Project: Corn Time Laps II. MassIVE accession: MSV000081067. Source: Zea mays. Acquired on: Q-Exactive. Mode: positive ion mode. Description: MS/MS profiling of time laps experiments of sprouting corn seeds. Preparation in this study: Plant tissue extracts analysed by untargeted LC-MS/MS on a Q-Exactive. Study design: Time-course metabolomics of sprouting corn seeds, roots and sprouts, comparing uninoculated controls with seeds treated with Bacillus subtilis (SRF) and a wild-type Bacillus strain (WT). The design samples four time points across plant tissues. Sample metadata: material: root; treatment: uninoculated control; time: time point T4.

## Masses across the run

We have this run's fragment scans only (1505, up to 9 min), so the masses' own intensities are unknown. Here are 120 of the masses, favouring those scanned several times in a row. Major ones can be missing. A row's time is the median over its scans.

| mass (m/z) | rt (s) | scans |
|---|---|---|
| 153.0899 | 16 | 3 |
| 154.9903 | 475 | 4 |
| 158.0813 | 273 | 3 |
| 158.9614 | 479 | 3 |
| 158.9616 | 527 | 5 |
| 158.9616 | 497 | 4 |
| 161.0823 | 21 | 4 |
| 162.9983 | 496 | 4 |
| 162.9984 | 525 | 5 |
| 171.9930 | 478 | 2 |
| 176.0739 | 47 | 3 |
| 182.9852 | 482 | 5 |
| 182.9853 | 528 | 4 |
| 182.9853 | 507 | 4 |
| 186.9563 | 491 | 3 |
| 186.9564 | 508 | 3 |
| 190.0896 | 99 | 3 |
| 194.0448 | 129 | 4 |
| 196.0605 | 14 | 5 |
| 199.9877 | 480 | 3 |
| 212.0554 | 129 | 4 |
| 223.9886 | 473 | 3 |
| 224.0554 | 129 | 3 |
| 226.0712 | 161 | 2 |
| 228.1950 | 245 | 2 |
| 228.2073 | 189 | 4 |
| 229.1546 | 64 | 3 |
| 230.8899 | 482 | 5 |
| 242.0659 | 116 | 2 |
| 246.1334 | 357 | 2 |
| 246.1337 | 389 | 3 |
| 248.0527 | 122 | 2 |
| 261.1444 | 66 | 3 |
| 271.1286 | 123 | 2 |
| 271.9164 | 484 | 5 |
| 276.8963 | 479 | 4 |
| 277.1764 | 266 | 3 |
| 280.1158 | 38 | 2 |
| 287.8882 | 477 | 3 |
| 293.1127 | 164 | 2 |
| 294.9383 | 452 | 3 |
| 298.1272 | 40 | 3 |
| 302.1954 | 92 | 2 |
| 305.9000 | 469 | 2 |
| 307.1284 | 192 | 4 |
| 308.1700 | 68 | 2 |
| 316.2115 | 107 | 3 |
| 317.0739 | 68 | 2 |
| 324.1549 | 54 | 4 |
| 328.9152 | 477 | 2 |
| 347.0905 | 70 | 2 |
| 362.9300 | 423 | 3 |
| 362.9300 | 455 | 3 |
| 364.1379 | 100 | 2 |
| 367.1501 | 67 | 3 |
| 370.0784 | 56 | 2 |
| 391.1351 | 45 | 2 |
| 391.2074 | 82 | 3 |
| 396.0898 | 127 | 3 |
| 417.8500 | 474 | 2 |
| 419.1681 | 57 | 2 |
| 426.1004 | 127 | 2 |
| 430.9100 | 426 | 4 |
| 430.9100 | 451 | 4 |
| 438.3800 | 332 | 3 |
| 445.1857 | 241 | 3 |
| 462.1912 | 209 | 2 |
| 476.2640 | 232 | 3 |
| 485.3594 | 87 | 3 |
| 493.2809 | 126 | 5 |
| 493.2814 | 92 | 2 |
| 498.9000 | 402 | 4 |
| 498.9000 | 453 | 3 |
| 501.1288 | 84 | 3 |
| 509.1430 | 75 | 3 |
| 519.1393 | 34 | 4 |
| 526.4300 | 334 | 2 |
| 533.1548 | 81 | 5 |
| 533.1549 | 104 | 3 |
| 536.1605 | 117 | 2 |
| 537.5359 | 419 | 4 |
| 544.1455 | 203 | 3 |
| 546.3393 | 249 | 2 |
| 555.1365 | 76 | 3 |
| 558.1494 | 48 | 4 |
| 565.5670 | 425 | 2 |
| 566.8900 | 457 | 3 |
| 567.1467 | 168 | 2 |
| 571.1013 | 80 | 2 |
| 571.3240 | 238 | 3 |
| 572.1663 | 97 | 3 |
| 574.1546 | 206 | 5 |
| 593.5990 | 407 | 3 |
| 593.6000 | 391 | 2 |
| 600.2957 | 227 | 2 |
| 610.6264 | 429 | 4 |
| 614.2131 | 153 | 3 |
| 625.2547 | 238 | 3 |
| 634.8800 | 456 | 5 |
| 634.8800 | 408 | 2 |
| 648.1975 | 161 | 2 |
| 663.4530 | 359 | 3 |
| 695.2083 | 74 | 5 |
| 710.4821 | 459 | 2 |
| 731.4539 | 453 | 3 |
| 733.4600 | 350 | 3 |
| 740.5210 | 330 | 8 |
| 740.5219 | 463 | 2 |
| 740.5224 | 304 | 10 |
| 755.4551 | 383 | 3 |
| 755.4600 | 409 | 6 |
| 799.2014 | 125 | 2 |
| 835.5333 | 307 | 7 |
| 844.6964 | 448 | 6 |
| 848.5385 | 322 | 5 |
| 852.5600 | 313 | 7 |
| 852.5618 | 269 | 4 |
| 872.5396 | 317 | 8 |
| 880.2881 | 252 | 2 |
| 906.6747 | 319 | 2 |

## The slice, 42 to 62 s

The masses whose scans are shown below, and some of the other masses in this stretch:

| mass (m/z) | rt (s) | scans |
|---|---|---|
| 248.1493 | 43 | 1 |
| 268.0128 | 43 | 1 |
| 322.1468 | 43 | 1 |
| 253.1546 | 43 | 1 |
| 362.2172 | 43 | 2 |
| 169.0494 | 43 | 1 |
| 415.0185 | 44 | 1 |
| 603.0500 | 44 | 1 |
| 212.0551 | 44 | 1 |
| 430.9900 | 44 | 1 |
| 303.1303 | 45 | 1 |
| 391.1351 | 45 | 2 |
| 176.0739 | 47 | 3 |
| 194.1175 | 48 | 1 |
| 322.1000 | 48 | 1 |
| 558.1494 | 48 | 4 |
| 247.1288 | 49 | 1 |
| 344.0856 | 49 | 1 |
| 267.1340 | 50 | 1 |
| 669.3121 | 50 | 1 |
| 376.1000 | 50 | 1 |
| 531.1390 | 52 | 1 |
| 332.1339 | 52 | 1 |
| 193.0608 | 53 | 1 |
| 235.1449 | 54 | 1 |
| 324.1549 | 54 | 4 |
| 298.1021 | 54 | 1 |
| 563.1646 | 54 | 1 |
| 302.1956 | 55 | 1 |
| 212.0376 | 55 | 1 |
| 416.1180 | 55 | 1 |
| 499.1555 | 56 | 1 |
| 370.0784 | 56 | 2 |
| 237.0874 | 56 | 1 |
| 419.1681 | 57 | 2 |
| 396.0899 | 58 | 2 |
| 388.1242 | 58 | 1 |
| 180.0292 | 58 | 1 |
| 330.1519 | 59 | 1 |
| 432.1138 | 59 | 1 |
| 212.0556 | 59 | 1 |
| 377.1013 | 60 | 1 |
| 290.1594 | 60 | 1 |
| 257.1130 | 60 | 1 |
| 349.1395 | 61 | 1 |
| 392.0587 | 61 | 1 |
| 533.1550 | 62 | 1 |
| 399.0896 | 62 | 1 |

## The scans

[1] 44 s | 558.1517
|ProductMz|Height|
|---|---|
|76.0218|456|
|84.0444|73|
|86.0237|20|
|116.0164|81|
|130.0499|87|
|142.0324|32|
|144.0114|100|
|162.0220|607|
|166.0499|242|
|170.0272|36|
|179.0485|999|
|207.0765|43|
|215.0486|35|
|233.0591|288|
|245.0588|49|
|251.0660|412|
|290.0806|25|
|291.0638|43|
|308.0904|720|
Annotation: Tentative composition C21H28N5O11S+. Estimated probability 0.56.
Annotated peaks: 76.0218: C2H6NS+; 84.0444: C4H6NO+; 116.0164: C4H6NOS+; 130.0499: C5H8NO3+; 144.0114: C5H6NO2S+; 162.0220: C5H8NO3S+; 166.0499: C8H8NO3+; 207.0765: C10H11N2O3+; 251.0660: C11H11N2O5+

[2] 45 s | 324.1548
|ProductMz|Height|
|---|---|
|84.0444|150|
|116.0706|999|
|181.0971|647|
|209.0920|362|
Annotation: Ion C15H22N3O5+, likely [M+H]+ of C15H21N3O5; structure open. Estimated probability 0.86.
Annotated peaks: 84.0444: C4H6NO+; 116.0706: C5H10NO2+; 181.0971: C9H13N2O2+; 209.0920: C10H13N2O3+
Ranked candidates: O=C1CCC(C(=O)N2CCCC2C(=O)N2CCCC2C(=O)O)N1 as [M+H]+ (in silico) 16%; Glu-Pro-Pro, NC(CCC(=O)O)C(=O)N1CCCC1C(=O)N1CCCC1C(=O)O as [M+H-H2O]+ 4%; not listed 80%

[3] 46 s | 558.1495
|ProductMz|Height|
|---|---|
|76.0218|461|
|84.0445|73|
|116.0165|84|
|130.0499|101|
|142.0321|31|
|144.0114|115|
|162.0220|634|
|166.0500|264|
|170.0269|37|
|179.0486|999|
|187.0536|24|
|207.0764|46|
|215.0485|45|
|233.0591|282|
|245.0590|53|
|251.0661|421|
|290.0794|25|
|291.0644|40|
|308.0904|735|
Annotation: Tentative composition C21H28N5O11S+. Estimated probability 0.56.
Annotated peaks: 76.0218: C2H6NS+; 84.0445: C4H6NO+; 116.0165: C4H6NOS+; 130.0499: C5H8NO3+; 144.0114: C5H6NO2S+; 162.0220: C5H8NO3S+; 166.0500: C8H8NO3+; 207.0764: C10H11N2O3+; 251.0661: C11H11N2O5+

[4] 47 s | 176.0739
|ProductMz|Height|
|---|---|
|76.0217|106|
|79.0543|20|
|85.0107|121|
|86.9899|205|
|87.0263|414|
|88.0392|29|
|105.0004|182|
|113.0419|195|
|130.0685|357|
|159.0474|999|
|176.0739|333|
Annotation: Ion C7H14NO2S+, likely [M+H]+ of C7H13NO2S; structure open. Estimated probability 0.98.
Annotated peaks: 76.0217: C2H6NS+; 85.0107: C4H5S+ (C3H9NO2 lost); 86.9899: C3H3OS+ (C4H11NO lost); 87.0263: C4H7S+ (C3H7NO2 lost); 105.0004: C3H5O2S+ (C4H9N lost); 113.0419: C6H9S+ (CH5NO2 lost); 130.0685: C6H12NS+ (CH2O2 lost); 159.0474: C7H11O2S+ (NH3 lost); 176.0739: C7H14NO2S+ (precursor)
Ranked candidates for C7H13NO2S [M+H]+: 2-propyl-1,3-thiazolidine-4-carboxylic acid, CCCC1NC(C(=O)O)CS1 23%; 2-propan-2-yl-1,3-thiazolidine-4-carboxylic acid, CC(C)C1NC(C(=O)O)CS1 7%; 5,6-dimethylthiomorpholine-3-carboxylic acid, CC1NC(C(=O)O)CSC1C 5%; not listed 65%

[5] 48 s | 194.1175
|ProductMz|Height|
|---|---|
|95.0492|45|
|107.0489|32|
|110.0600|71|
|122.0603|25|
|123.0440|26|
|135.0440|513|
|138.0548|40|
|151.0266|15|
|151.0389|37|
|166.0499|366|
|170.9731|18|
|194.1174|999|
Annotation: Likely 2-phenyl-2-(propylamino)acetic acid, CCCNC(C(=O)O)c1ccccc1 (C11H15NO2, [M+H]+). Estimated probability 0.77.
Annotated peaks: 95.0492: C6H7O+ (C5H9NO lost); 107.0489: C7H7O+ (C4H9NO lost); 110.0600: C6H8NO+ (C5H8O lost); 122.0603: C7H8NO+ (C4H8O lost); 123.0440: C7H7O2+ (C4H9N lost); 135.0440: C8H7O2+ (C3H9N lost); 138.0548: C7H8NO2+ (C4H8 lost); 194.1174: C11H16NO2+ (precursor)
Ranked candidates for C11H15NO2 [M+H]+: 2-phenyl-2-(propylamino)acetic acid, CCCNC(C(=O)O)c1ccccc1 77%; not listed 23%

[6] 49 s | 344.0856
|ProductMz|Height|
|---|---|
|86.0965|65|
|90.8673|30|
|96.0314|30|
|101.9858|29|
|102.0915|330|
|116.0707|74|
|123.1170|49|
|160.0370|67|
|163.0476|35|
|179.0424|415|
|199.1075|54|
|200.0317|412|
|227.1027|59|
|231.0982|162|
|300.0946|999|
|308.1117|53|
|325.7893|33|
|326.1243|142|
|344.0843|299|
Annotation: Tentative composition C14H15N3NaO6+. Another ion of the same compound would help confirm this. Estimated probability 0.72.
Annotated peaks: 116.0707: C5H10NO2+; 160.0370: C7H7NNaO2+; 179.0424: C6H8N2NaO3+; 200.0317: C9H7NNaO3+; 300.0946: C13H15N3NaO4+ (CO2 lost); 344.0843: C14H15N3NaO6+ (precursor)

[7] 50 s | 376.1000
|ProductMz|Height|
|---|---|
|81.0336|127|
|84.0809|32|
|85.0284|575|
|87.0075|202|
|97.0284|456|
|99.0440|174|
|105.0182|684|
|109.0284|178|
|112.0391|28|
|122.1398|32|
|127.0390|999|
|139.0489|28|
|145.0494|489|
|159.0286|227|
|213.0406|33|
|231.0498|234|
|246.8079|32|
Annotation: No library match. Candidate ion formulas, none certain: C16H19NNaO8+ 0.33; C11H23NO11P+ 0.25; C13H18N3O10+ 0.10. Fragments with one fitting formula: 105.0182 C3H5O4+, 87.0075 C3H3O3+, 85.0284 C4H5O2+, 81.0336 C5H5O+.

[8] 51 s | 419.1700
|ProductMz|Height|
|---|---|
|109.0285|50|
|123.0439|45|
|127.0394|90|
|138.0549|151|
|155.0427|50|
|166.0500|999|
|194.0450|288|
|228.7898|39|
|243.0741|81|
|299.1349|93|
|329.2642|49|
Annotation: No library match. Formula: undetermined. Fragments with one fitting formula: 127.0394 C6H7O3+, 109.0285 C6H5O2+.

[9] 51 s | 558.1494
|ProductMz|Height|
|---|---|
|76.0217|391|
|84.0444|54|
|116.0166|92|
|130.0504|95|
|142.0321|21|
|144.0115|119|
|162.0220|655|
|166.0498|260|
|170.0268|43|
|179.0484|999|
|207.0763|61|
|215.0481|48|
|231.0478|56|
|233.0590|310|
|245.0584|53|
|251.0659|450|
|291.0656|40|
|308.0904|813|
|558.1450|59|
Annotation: Tentative composition C21H28N5O11S+. Estimated probability 0.56.
Annotated peaks: 76.0217: C2H6NS+; 84.0444: C4H6NO+; 116.0166: C4H6NOS+; 130.0504: C5H8NO3+; 144.0115: C5H6NO2S+; 162.0220: C5H8NO3S+; 166.0498: C8H8NO3+; 170.0268: C7H8NO2S+; 207.0763: C10H11N2O3+; 231.0478: C13H11O2S+; 251.0659: C11H11N2O5+; 558.1450: C21H28N5O11S+ (precursor)

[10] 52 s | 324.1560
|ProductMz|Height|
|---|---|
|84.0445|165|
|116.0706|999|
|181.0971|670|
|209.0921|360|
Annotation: Ion C15H22N3O5+, likely [M+H]+ of C15H21N3O5; structure open. Estimated probability 0.86.
Annotated peaks: 84.0445: C4H6NO+; 116.0706: C5H10NO2+; 181.0971: C9H13N2O2+; 209.0921: C10H13N2O3+
Ranked candidates: O=C1CCC(C(=O)N2CCCC2C(=O)N2CCCC2C(=O)O)N1 as [M+H]+ (in silico) 16%; Glu-Pro-Pro, NC(CCC(=O)O)C(=O)N1CCCC1C(=O)N1CCCC1C(=O)O as [M+H-H2O]+ 4%; not listed 80%

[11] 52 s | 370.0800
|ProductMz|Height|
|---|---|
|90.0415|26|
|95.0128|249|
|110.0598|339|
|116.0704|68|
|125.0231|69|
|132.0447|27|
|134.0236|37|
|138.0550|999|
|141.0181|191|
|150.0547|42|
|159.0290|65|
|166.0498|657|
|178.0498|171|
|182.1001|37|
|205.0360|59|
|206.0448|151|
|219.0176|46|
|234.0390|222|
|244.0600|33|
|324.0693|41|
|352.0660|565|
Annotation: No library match. Formula: undetermined. Fragments with one fitting formula: 116.0704 C5H10NO2+, 95.0128 C5H3O2+.

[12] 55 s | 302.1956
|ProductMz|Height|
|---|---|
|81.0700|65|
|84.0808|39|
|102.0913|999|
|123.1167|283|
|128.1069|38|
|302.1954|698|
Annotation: Tentatively CC1(C)CC(OC(=O)CCC(=O)O)CC(C)(C)N1CCO (C15H27NO5, [M+H]+). Estimated probability 0.66.
Annotated peaks: 81.0700: C6H9+; 102.0913: C5H12NO+; 123.1167: C9H15+; 302.1954: C15H28NO5+ (precursor)
Ranked candidates for C15H27NO5 [M+H]+: CC1(C)CC(OC(=O)CCC(=O)O)CC(C)(C)N1CCO 66%; CC1(C)CC(O)CC(C)(C)N1CCOC(=O)CCC(=O)O 5%; CCON1C(C)(C)CC(OC(=O)CCC(=O)O)CC1(C)C 4%; CC(O)N1C(C)(C)CC(OC(=O)CCC(=O)O)CC1(C)C 3%; not listed 22%

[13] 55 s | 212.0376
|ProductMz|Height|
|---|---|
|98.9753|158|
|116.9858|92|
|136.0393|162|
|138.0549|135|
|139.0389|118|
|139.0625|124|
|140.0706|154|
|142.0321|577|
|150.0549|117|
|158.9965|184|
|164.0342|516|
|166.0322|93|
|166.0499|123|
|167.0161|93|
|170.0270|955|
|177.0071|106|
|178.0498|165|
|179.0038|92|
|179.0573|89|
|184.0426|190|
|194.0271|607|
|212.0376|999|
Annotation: Ion C9H10NO3S+, likely [M+H]+ of C9H9NO3S; structure open. Estimated probability 0.97.
Annotated peaks: 136.0393: C7H6NO2+ (C2H4OS lost); 138.0549: C7H8NO2+ (C2H2OS lost); 139.0389: C7H7O3+ (C2H3NS lost); 139.0625: C7H9NO2+•; 140.0706: C7H10NO2+ (C2OS lost); 142.0321: C6H8NOS+ (C3H2O2 lost); 150.0549: C8H8NO2+ (CH2OS lost); 164.0342: C8H6NO3+ (CH4S lost); 166.0322: C8H8NOS+ (CH2O2 lost); 166.0499: C8H8NO3+ (CH2S lost); 167.0161: C8H7O2S+ (CH3NO lost); 170.0270: C7H8NO2S+ (C2H2O lost); 178.0498: C9H8NO3+ (H2S lost); 184.0426: C8H10NO2S+ (CO lost); 194.0271: C9H8NO2S+ (H2O lost); 212.0376: C9H10NO3S+ (precursor)

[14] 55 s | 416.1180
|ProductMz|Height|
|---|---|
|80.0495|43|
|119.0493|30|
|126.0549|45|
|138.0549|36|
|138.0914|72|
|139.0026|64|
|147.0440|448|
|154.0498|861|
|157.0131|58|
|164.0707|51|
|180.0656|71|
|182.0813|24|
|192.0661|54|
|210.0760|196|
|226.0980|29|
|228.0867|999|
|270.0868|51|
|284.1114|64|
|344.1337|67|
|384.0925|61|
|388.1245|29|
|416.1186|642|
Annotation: Tentative composition C17H22NO11+. Estimated probability 0.63.
Annotated peaks: 80.0495: C5H6N+; 126.0549: C6H8NO2+; 138.0914: C8H12NO+; 147.0440: C9H7O2+; 154.0498: C7H8NO3+; 157.0131: C6H5O5+; 164.0707: C9H10NO2+; 180.0656: C9H10NO3+; 192.0661: C10H10NO3+; 210.0760: C10H12NO4+; 228.0867: C10H14NO5+; 284.1114: C13H18NO6+; 344.1337: C15H22NO8+ (C2O3 lost); 384.0925: C16H18NO10+ (CH4O lost); 416.1186: C17H22NO11+ (precursor)

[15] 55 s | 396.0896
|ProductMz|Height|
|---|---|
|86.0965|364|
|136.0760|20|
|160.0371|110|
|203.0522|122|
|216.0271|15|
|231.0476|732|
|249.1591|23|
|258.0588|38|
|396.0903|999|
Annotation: Likely DIMBOA + O-Hex, COc1ccc2c(c1)OC(OC1OC(CO)C(O)C(O)C1O)C(=O)N2O or a close isomer (C15H19NO10, [M+Na]+). This scan alone may not settle the call. Estimated probability 0.80.
Annotated peaks: 86.0965: C5H12N+; 160.0371: C7H7NNaO2+; 203.0522: C6H12NaO6+; 231.0476: C7H12NaO7+; 258.0588: C8H13NNaO7+; 396.0903: C15H19NNaO10+ (precursor)

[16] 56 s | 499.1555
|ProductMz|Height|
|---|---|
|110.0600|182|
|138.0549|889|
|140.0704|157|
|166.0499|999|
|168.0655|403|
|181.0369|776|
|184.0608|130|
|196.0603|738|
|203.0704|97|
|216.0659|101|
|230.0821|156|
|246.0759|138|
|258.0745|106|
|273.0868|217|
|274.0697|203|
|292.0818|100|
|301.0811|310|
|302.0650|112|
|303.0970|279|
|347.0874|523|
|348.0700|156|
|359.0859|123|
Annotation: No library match. Candidate ion formulas, none certain: C21H27N2O12+ 0.24.

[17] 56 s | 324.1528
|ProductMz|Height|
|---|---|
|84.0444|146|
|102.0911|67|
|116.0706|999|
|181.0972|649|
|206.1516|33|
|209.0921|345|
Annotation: Ion C15H22N3O5+, likely [M+H]+ of C15H21N3O5; structure open. Estimated probability 0.86.
Annotated peaks: 84.0444: C4H6NO+; 102.0911: C5H12NO+; 116.0706: C5H10NO2+; 181.0972: C9H13N2O2+; 209.0921: C10H13N2O3+
Ranked candidates: O=C1CCC(C(=O)N2CCCC2C(=O)N2CCCC2C(=O)O)N1 as [M+H]+ (in silico) 16%; Glu-Pro-Pro, NC(CCC(=O)O)C(=O)N1CCCC1C(=O)N1CCCC1C(=O)O as [M+H-H2O]+ 4%; not listed 80%

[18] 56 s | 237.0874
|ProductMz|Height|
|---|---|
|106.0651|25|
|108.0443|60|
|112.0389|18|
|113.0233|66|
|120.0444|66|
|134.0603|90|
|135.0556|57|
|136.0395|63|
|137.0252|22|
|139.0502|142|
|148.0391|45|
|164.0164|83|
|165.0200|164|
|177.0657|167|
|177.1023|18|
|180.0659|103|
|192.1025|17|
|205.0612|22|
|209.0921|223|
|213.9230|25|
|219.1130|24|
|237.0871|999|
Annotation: Tentative composition C11H13N2O4+. Estimated probability 0.82.
Annotated peaks: 106.0651: C7H8N+; 108.0443: C6H6NO+; 112.0389: C5H6NO2+; 113.0233: C5H5O3+; 120.0444: C7H6NO+; 134.0603: C8H8NO+; 135.0556: C7H7N2O+; 136.0395: C7H6NO2+; 139.0502: C6H7N2O2+ (C5H6O2 lost); 148.0391: C8H6NO2+ (C3H7NO2 lost); 177.0657: C9H9N2O2+ (C2H4O2 lost); 180.0659: C9H10NO3+ (C2H3NO lost); 205.0612: C10H9N2O3+ (CH4O lost); 209.0921: C10H13N2O3+ (CO lost); 237.0871: C11H13N2O4+ (precursor)

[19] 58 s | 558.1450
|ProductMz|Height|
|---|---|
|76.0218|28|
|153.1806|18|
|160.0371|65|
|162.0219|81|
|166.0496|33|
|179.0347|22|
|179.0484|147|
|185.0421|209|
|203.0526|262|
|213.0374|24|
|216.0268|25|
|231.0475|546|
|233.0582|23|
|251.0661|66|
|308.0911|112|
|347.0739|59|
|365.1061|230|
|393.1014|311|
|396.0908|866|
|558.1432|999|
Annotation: Ion C21H29NNaO15+, likely [M+Na]+ of C21H29NO15; structure open. Estimated probability 0.75.
Annotated peaks: 160.0371: C7H7NNaO2+; 179.0484: C13H7O+; 185.0421: C6H10NaO5+; 203.0526: C6H12NaO6+; 231.0475: C7H12NaO7+; 308.0911: C18H14NO4+; 347.0739: C15H16NaO8+; 396.0908: C15H19NNaO10+; 558.1432: C21H29NNaO15+ (precursor)

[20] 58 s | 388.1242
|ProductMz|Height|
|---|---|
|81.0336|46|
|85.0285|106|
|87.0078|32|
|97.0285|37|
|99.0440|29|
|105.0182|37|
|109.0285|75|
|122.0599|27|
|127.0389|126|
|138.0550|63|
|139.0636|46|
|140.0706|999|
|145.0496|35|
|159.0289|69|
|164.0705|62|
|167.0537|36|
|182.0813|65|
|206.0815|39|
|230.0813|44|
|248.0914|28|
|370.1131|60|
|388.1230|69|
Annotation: The ion is C16H22NO10+. Estimated probability 0.99.
Annotated peaks: 81.0336: C5H5O+; 85.0285: C4H5O2+; 109.0285: C6H5O2+; 127.0389: C6H7O3+; 138.0550: C7H8NO2+; 140.0706: C7H10NO2+; 159.0289: C6H7O5+; 164.0705: C9H10NO2+; 182.0813: C9H12NO3+; 230.0813: C13H12NO3+; 370.1131: C16H20NO9+ (H2O lost); 388.1230: C16H22NO10+ (precursor)

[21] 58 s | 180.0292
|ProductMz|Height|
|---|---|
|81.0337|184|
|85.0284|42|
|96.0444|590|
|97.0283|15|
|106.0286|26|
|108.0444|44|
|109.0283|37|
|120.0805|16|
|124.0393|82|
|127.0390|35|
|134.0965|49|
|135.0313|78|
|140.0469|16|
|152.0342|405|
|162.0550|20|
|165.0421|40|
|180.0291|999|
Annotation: The ion is C8H6NO4+. Estimated probability 0.99.
Annotated peaks: 81.0337: C5H5O+ (C3HNO3 lost); 96.0444: C5H6NO+ (C3O3 lost); 106.0286: C6H4NO+ (C2H2O3 lost); 108.0444: C6H6NO+ (C2O3 lost); 109.0283: C6H5O2+ (C2HNO2 lost); 124.0393: C6H6NO2+ (C2O2 lost); 135.0313: C7H5NO2+•; 152.0342: C7H6NO3+ (CO lost); 180.0291: C8H6NO4+ (precursor)

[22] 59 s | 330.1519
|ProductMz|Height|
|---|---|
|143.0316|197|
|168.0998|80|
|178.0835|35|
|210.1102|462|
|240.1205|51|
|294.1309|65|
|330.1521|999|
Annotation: Ion C13H25NNaO7+, likely [M+Na]+ of C13H25NO7; structure open. Estimated probability 0.98.
Annotated peaks: 143.0316: C4H8NaO4+; 168.0998: C7H15NNaO2+; 178.0835: C8H13NNaO2+; 210.1102: C9H17NNaO3+; 240.1205: C10H19NNaO4+ (C3H6O3 lost); 330.1521: C13H25NNaO7+ (precursor)

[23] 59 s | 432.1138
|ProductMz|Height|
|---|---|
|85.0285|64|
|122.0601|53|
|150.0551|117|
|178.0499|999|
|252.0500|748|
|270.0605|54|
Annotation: The ion is C17H22NO12+. Estimated probability 0.92. Class: Organooxygen compounds.
Annotated peaks: 85.0285: C4H5O2+; 122.0601: C7H8NO+; 150.0551: C8H8NO2+; 178.0499: C9H8NO3+; 252.0500: C11H10NO6+; 270.0605: C11H12NO7+

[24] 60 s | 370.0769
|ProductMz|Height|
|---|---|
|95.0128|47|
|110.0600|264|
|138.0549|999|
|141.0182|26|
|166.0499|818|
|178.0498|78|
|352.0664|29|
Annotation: The ion is C15H16NO10+. Estimated probability 0.97.
Annotated peaks: 95.0128: C5H3O2+; 110.0600: C6H8NO+; 138.0549: C7H8NO2+; 166.0499: C8H8NO3+; 178.0498: C9H8NO3+

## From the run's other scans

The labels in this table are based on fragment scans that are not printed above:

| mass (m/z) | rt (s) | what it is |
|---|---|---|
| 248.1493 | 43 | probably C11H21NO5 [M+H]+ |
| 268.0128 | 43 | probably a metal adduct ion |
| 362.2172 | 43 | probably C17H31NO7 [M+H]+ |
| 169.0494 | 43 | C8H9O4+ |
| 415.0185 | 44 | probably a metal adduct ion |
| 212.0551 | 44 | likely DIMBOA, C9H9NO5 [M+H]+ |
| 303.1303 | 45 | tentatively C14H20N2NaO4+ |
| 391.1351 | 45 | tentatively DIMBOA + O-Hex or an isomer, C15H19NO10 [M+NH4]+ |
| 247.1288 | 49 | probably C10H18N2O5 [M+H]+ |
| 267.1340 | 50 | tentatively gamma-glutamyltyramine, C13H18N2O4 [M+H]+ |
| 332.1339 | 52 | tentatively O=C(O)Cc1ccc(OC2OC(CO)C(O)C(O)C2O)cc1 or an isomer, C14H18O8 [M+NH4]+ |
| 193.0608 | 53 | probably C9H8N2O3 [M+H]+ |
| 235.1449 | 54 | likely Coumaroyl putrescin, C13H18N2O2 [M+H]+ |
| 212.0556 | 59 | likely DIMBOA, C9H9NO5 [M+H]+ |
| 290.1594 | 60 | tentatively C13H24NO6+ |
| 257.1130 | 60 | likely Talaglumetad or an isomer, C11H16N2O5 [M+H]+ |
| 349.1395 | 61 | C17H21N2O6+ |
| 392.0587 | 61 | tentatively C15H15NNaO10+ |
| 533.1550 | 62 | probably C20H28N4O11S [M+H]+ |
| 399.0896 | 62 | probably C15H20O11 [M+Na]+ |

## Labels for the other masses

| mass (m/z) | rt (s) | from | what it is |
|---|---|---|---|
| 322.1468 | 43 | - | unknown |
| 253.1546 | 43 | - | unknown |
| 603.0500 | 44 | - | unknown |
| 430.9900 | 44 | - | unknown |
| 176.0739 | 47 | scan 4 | probably C7H13NO2S [M+H]+ |
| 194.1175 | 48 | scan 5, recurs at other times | likely 2-phenyl-2-(propylamino)acetic acid, C11H15NO2 [M+H]+ (perhaps background, or a peak's tail) |
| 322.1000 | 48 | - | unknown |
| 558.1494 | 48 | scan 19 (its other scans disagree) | probably C21H29NO15 [M+Na]+ |
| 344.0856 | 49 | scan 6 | tentatively C14H15N3NaO6+ |
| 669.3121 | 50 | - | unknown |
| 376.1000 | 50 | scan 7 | unknown |
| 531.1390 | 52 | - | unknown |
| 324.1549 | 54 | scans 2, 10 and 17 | probably C15H21N3O5 [M+H]+ |
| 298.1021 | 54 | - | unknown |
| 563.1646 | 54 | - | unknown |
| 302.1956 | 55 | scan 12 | tentatively CC1(C)CC(OC(=O)CCC(=O)O)CC(C)(C)N1CCO, C15H27NO5 [M+H]+, usually a lab contaminant |
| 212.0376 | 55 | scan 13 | probably C9H9NO3S [M+H]+ |
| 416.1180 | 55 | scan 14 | tentatively C17H22NO11+ |
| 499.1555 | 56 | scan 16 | unknown |
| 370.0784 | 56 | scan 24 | C15H16NO10+ |
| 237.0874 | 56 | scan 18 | tentatively C11H13N2O4+ |
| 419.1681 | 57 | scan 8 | unknown |
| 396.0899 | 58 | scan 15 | likely DIMBOA + O-Hex or an isomer, C15H19NO10 [M+Na]+ |
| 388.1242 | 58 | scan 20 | C16H22NO10+ |
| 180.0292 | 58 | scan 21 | C8H6NO4+ |
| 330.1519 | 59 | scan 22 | probably C13H25NO7 [M+Na]+ |
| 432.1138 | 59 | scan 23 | C17H22NO12+ |
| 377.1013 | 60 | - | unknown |